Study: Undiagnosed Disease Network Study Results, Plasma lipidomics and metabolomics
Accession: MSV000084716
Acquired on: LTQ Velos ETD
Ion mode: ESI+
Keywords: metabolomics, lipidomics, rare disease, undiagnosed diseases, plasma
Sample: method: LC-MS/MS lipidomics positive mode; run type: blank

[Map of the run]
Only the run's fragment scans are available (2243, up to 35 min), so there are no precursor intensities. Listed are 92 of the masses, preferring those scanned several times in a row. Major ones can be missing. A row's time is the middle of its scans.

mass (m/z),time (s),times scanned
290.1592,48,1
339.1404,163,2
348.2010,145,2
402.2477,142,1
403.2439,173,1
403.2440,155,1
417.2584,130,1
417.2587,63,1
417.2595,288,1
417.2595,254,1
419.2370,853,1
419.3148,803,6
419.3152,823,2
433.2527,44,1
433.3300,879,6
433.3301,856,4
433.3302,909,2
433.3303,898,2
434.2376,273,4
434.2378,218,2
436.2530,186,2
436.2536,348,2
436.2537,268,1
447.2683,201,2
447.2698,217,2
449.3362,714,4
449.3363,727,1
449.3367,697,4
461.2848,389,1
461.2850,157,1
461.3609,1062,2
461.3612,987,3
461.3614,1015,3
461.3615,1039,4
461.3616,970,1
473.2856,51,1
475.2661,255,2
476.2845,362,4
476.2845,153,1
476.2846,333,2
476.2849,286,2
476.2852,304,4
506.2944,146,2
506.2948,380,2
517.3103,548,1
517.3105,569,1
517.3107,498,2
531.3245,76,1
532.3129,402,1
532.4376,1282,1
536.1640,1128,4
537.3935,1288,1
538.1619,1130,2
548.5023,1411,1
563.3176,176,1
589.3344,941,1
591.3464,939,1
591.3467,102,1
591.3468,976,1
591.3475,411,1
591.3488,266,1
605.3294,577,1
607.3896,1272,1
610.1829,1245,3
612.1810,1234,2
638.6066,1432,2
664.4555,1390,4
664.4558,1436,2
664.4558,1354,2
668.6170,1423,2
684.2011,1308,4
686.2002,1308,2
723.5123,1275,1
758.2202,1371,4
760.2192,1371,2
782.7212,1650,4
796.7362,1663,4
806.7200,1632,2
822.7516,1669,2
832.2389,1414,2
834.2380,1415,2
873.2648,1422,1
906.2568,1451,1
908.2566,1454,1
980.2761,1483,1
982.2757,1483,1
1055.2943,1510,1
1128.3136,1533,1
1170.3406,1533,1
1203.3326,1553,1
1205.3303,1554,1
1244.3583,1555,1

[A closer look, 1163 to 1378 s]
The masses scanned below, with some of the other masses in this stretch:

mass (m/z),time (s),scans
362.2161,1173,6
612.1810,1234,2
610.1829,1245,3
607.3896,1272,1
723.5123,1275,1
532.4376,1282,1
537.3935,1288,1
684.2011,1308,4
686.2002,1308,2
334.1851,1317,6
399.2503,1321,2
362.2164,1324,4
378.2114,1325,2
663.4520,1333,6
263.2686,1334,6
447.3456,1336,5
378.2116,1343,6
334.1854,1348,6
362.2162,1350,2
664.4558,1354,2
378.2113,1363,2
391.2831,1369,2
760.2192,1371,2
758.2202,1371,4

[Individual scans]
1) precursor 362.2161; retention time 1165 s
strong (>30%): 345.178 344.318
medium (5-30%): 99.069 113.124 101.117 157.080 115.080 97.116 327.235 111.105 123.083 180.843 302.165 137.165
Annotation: Ion formula C17H32NO7+; adduct and structure open. This scan alone may not settle the call.

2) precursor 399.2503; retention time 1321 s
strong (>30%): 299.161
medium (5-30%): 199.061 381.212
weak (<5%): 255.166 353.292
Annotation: [M+H]+ of C18H39O7P, probably Tri(butoxyethyl)phosphate, CCCCOCCOP(=O)(OCCOCCCC)OCCOCCCC. Estimated probability 0.85. Likely class: Organic phosphoric acids and derivatives. This scan alone may not settle the call.
Possible structures for C18H39O7P [M+H]+ (probability):
- Tri(butoxyethyl)phosphate, CCCCOCCOP(=O)(OCCOCCCC)OCCOCCCC: 0.85
- something else: 0.15
Annotated peaks:
- 299.161 = C12H28O6P+

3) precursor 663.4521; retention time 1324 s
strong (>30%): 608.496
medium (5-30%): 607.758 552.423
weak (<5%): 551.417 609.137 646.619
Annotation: Ion formula C42H64O4P+; adduct and structure open. This scan alone may not settle the call. Some main peaks are unassigned, so the spectrum may be mixed.

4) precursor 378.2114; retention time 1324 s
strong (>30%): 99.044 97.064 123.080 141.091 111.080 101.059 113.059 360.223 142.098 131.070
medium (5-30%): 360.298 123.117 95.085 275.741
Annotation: Best ion formula, uncertain: C17H32NO8+. This scan alone may not settle the call. Estimated probability 0.76.
Annotated peaks:
- 95.085 = C7H11+
- 97.064 = C6H9O+
- 99.044 = C5H7O2+
- 101.059 = C5H9O2+
- 111.080 = C7H11O+
- 113.059 = C6H9O2+
- 123.080 = C8H11O+
- 123.117 = C9H15+
- 131.070 = C6H11O3+
- 141.091 = C8H13O2+

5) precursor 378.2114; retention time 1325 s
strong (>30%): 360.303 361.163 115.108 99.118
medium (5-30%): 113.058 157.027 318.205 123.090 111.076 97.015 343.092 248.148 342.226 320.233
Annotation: Best ion formula, uncertain: C17H32NO8+. This scan alone may not settle the call.

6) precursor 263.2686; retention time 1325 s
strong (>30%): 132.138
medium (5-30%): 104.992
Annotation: Best ion formula, uncertain: C14H35N2O2+. Estimated probability 0.74.
Annotated peaks:
- 132.138 = C7H18NO+

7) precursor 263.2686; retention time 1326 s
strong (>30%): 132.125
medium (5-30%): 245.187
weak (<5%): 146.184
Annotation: Best ion formula, uncertain: C14H35N2O2+. This scan alone may not settle the call. Estimated probability 0.73.

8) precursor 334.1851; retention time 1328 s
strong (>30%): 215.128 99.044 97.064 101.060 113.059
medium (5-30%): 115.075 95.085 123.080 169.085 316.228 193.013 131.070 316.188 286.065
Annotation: Best ion formula, uncertain: C15H28NO7+. This scan alone may not settle the call. Estimated probability 0.66.
Annotated peaks:
- 95.085 = C7H11+
- 97.064 = C6H9O+
- 99.044 = C5H7O2+
- 101.060 = C5H9O2+
- 113.059 = C6H9O2+
- 115.075 = C6H11O2+
- 123.080 = C8H11O+
- 131.070 = C6H11O3+
- 169.085 = C9H13O3+
- 215.128 = C11H19O4+

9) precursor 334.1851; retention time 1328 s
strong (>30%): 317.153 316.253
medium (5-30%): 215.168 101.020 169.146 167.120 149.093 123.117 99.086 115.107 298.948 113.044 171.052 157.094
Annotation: Best ion formula, uncertain: C15H28NO7+. This scan alone may not settle the call.

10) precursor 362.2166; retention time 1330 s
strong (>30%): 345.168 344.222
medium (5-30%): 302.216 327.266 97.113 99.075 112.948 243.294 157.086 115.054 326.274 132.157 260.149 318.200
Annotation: Ion formula C17H32NO7+; adduct and structure open. This scan alone may not settle the call.

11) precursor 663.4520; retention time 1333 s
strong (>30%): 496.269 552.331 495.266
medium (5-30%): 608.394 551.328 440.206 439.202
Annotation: [M+H]+ of C42H63O4P, probably Tris(2,4-di-tert-butylphenyl)phosphate, CC(C)(C)c1ccc(OP(=O)(Oc2ccc(C(C)(C)C)cc2C(C)(C)C)Oc2ccc(C(C)(C)C)cc2C(C)(C)C)c(C(C)(C)C)c1. Estimated probability 0.82. Likely class: Organic phosphoric acids and derivatives.
Possible structures for C42H63O4P [M+H]+ (probability):
- Tris(2,4-di-tert-butylphenyl)phosphate, CC(C)(C)c1ccc(OP(=O)(Oc2ccc(C(C)(C)C)cc2C(C)(C)C)Oc2ccc(C(C)(C)C)cc2C(C)(C)C)c(C(C)(C)C)c1: 0.82
- something else: 0.18
Annotated peaks:
- 439.202 = C26H32O4P+
- 495.266 = C30H40O4P+
- 551.328 = C34H48O4P+
- 552.331 = C34H49O4P+•
- 608.394 = C38H57O4P+•

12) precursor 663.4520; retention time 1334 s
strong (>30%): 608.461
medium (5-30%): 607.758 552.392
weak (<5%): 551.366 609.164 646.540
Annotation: Ion formula C42H64O4P+; adduct and structure open. This scan alone may not settle the call. Some main peaks are unassigned, so the spectrum may be mixed.

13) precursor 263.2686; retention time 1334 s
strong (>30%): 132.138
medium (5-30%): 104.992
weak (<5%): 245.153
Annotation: Best ion formula, uncertain: C14H35N2O2+. Estimated probability 0.74.
Annotated peaks:
- 132.138 = C7H18NO+

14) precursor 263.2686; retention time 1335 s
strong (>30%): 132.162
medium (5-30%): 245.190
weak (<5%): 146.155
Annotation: Best ion formula, uncertain: C14H35N2O2+. This scan alone may not settle the call. Some main peaks are unassigned, so the spectrum may be mixed.

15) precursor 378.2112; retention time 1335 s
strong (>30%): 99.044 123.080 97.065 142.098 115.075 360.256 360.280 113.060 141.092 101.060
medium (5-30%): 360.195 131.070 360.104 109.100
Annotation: Best ion formula, uncertain: C17H32NO8+. This scan alone may not settle the call. Estimated probability 0.76.
Annotated peaks:
- 97.065 = C6H9O+
- 99.044 = C5H7O2+
- 101.060 = C5H9O2+
- 109.100 = C8H13+
- 113.060 = C6H9O2+
- 115.075 = C6H11O2+
- 123.080 = C8H11O+
- 131.070 = C6H11O3+
- 141.092 = C8H13O2+

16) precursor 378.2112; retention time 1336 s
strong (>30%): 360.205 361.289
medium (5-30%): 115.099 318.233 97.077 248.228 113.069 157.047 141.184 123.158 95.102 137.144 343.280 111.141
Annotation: Best ion formula, uncertain: C17H32NO8+. This scan alone may not settle the call.

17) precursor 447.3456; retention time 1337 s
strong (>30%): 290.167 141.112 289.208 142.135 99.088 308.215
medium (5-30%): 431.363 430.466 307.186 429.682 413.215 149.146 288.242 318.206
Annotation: Best ion formula, uncertain: C28H47O4+. This scan alone may not settle the call. Some main peaks are unassigned, so the spectrum may be mixed.

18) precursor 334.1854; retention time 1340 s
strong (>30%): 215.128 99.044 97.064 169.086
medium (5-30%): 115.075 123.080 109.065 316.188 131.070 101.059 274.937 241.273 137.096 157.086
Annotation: Best ion formula, uncertain: C15H28NO7+. This scan alone may not settle the call. Estimated probability 0.68.
Annotated peaks:
- 97.064 = C6H9O+
- 99.044 = C5H7O2+
- 101.059 = C5H9O2+
- 109.065 = C7H9O+
- 115.075 = C6H11O2+
- 123.080 = C8H11O+
- 131.070 = C6H11O3+
- 137.096 = C9H13O+
- 157.086 = C8H13O3+
- 169.086 = C9H13O3+
- 215.128 = C11H19O4+

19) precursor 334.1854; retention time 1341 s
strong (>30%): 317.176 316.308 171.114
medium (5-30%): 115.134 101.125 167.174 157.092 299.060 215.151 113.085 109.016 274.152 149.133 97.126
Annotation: Best ion formula, uncertain: C15H28NO7+. This scan alone may not settle the call.

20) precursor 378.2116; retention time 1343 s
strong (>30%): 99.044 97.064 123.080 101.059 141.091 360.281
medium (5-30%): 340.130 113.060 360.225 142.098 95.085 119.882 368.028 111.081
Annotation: Best ion formula, uncertain: C17H32NO8+. This scan alone may not settle the call. Estimated probability 0.77.
Annotated peaks:
- 95.085 = C7H11+
- 97.064 = C6H9O+
- 99.044 = C5H7O2+
- 101.059 = C5H9O2+
- 111.081 = C7H11O+
- 113.060 = C6H9O2+
- 123.080 = C8H11O+
- 141.091 = C8H13O2+

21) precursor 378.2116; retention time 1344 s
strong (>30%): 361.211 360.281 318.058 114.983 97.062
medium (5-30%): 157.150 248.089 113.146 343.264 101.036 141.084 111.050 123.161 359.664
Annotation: Best ion formula, uncertain: C17H32NO8+. This scan alone may not settle the call.

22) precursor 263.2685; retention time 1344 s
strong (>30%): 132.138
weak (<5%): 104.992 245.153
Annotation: Best ion formula, uncertain: C14H35N2O2+. Estimated probability 0.74.
Annotated peaks:
- 132.138 = C7H18NO+

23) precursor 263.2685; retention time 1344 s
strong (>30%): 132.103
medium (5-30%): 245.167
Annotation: Best ion formula, uncertain: C14H35N2O2+. This scan alone may not settle the call. Estimated probability 0.73.
Annotated peaks:
- 132.103 = C6H14NO2+

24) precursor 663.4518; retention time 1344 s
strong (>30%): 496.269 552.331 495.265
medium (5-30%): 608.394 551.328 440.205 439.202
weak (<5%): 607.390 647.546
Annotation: [M+H]+ of C42H63O4P, probably Tris(2,4-di-tert-butylphenyl)phosphate, CC(C)(C)c1ccc(OP(=O)(Oc2ccc(C(C)(C)C)cc2C(C)(C)C)Oc2ccc(C(C)(C)C)cc2C(C)(C)C)c(C(C)(C)C)c1. Estimated probability 0.82. Likely class: Organic phosphoric acids and derivatives.
Possible structures for C42H63O4P [M+H]+ (probability):
- Tris(2,4-di-tert-butylphenyl)phosphate, CC(C)(C)c1ccc(OP(=O)(Oc2ccc(C(C)(C)C)cc2C(C)(C)C)Oc2ccc(C(C)(C)C)cc2C(C)(C)C)c(C(C)(C)C)c1: 0.82
- something else: 0.18
Annotated peaks:
- 439.202 = C26H32O4P+
- 495.265 = C30H40O4P+
- 551.328 = C34H48O4P+
- 552.331 = C34H49O4P+•
- 608.394 = C38H57O4P+•

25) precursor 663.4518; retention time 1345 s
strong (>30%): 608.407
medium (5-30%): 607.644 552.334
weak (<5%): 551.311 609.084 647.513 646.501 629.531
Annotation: Ion formula C42H64O4P+; adduct and structure open. This scan alone may not settle the call. Some main peaks are unassigned, so the spectrum may be mixed.

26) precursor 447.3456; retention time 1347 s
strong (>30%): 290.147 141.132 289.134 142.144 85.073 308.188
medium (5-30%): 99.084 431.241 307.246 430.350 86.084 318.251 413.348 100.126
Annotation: Best ion formula, uncertain: C28H47O4+. This scan alone may not settle the call. Some main peaks are unassigned, so the spectrum may be mixed.

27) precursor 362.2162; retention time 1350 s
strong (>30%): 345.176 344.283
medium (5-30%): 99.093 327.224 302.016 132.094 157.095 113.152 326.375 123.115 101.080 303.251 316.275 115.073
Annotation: Ion formula C17H32NO7+; adduct and structure open. This scan alone may not settle the call.

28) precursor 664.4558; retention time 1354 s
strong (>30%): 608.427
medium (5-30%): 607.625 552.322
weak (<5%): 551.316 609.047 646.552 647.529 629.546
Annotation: Best ion formula, uncertain: C42H64O4P+. What was isolated is the M+1 isotope of that ion.

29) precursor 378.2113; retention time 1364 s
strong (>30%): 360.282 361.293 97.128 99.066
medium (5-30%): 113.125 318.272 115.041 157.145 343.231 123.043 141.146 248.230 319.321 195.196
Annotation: Best ion formula, uncertain: C17H32NO8+. This scan alone may not settle the call.

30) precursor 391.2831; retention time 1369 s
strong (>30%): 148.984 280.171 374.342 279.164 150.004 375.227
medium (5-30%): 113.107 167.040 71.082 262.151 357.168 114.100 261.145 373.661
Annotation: Best ion formula, uncertain: C24H39O4+. Some main peaks are unassigned, so the spectrum may be mixed.

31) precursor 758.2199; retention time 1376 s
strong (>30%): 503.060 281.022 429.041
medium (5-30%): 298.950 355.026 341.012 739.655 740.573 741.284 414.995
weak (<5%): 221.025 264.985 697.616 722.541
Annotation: Reads as siloxane background ion. This scan alone may not settle the call. Estimated probability 0.93.

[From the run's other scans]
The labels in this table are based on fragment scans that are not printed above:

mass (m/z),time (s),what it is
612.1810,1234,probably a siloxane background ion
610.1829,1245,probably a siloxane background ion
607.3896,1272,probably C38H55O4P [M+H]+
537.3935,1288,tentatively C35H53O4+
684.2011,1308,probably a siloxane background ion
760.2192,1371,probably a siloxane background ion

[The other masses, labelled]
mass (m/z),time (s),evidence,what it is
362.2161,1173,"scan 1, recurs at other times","probably C17H32NO7+ (perhaps background, or a peak's tail)"
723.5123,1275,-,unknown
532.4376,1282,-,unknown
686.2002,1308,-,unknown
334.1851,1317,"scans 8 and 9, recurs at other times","tentatively C15H28NO7+ (perhaps background, or a peak's tail)"
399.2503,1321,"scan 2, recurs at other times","likely Tri(butoxyethyl)phosphate, C18H39O7P [M+H]+, usually a lab contaminant (perhaps background, or a peak's tail)"
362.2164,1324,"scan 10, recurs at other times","probably C17H32NO7+ (perhaps background, or a peak's tail)"
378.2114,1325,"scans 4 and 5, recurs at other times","tentatively C17H32NO8+ (perhaps background, or a peak's tail)"
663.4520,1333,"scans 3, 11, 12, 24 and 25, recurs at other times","likely Tris(2,4-di-tert-butylphenyl)phosphate, C42H63O4P [M+H]+, usually a lab contaminant (perhaps background, or a peak's tail)"
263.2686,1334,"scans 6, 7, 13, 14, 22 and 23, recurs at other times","tentatively C14H35N2O2+ (perhaps background, or a peak's tail)"
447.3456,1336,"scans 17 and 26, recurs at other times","tentatively C28H47O4+ (the spectrum may be mixed) (perhaps background, or a peak's tail)"
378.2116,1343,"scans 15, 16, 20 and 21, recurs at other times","tentatively C17H32NO8+ (perhaps background, or a peak's tail)"
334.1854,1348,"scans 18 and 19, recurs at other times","tentatively C15H28NO7+ (perhaps background, or a peak's tail)"
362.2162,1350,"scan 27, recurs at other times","probably C17H32NO7+ (perhaps background, or a peak's tail)"
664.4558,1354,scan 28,perhaps an isotope peak of C42H64O4P+
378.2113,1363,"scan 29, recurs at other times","tentatively C17H32NO8+ (perhaps background, or a peak's tail)"
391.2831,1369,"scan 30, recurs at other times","tentatively C24H39O4+ (the spectrum may be mixed) (perhaps background, or a peak's tail)"
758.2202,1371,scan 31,probably a siloxane background ion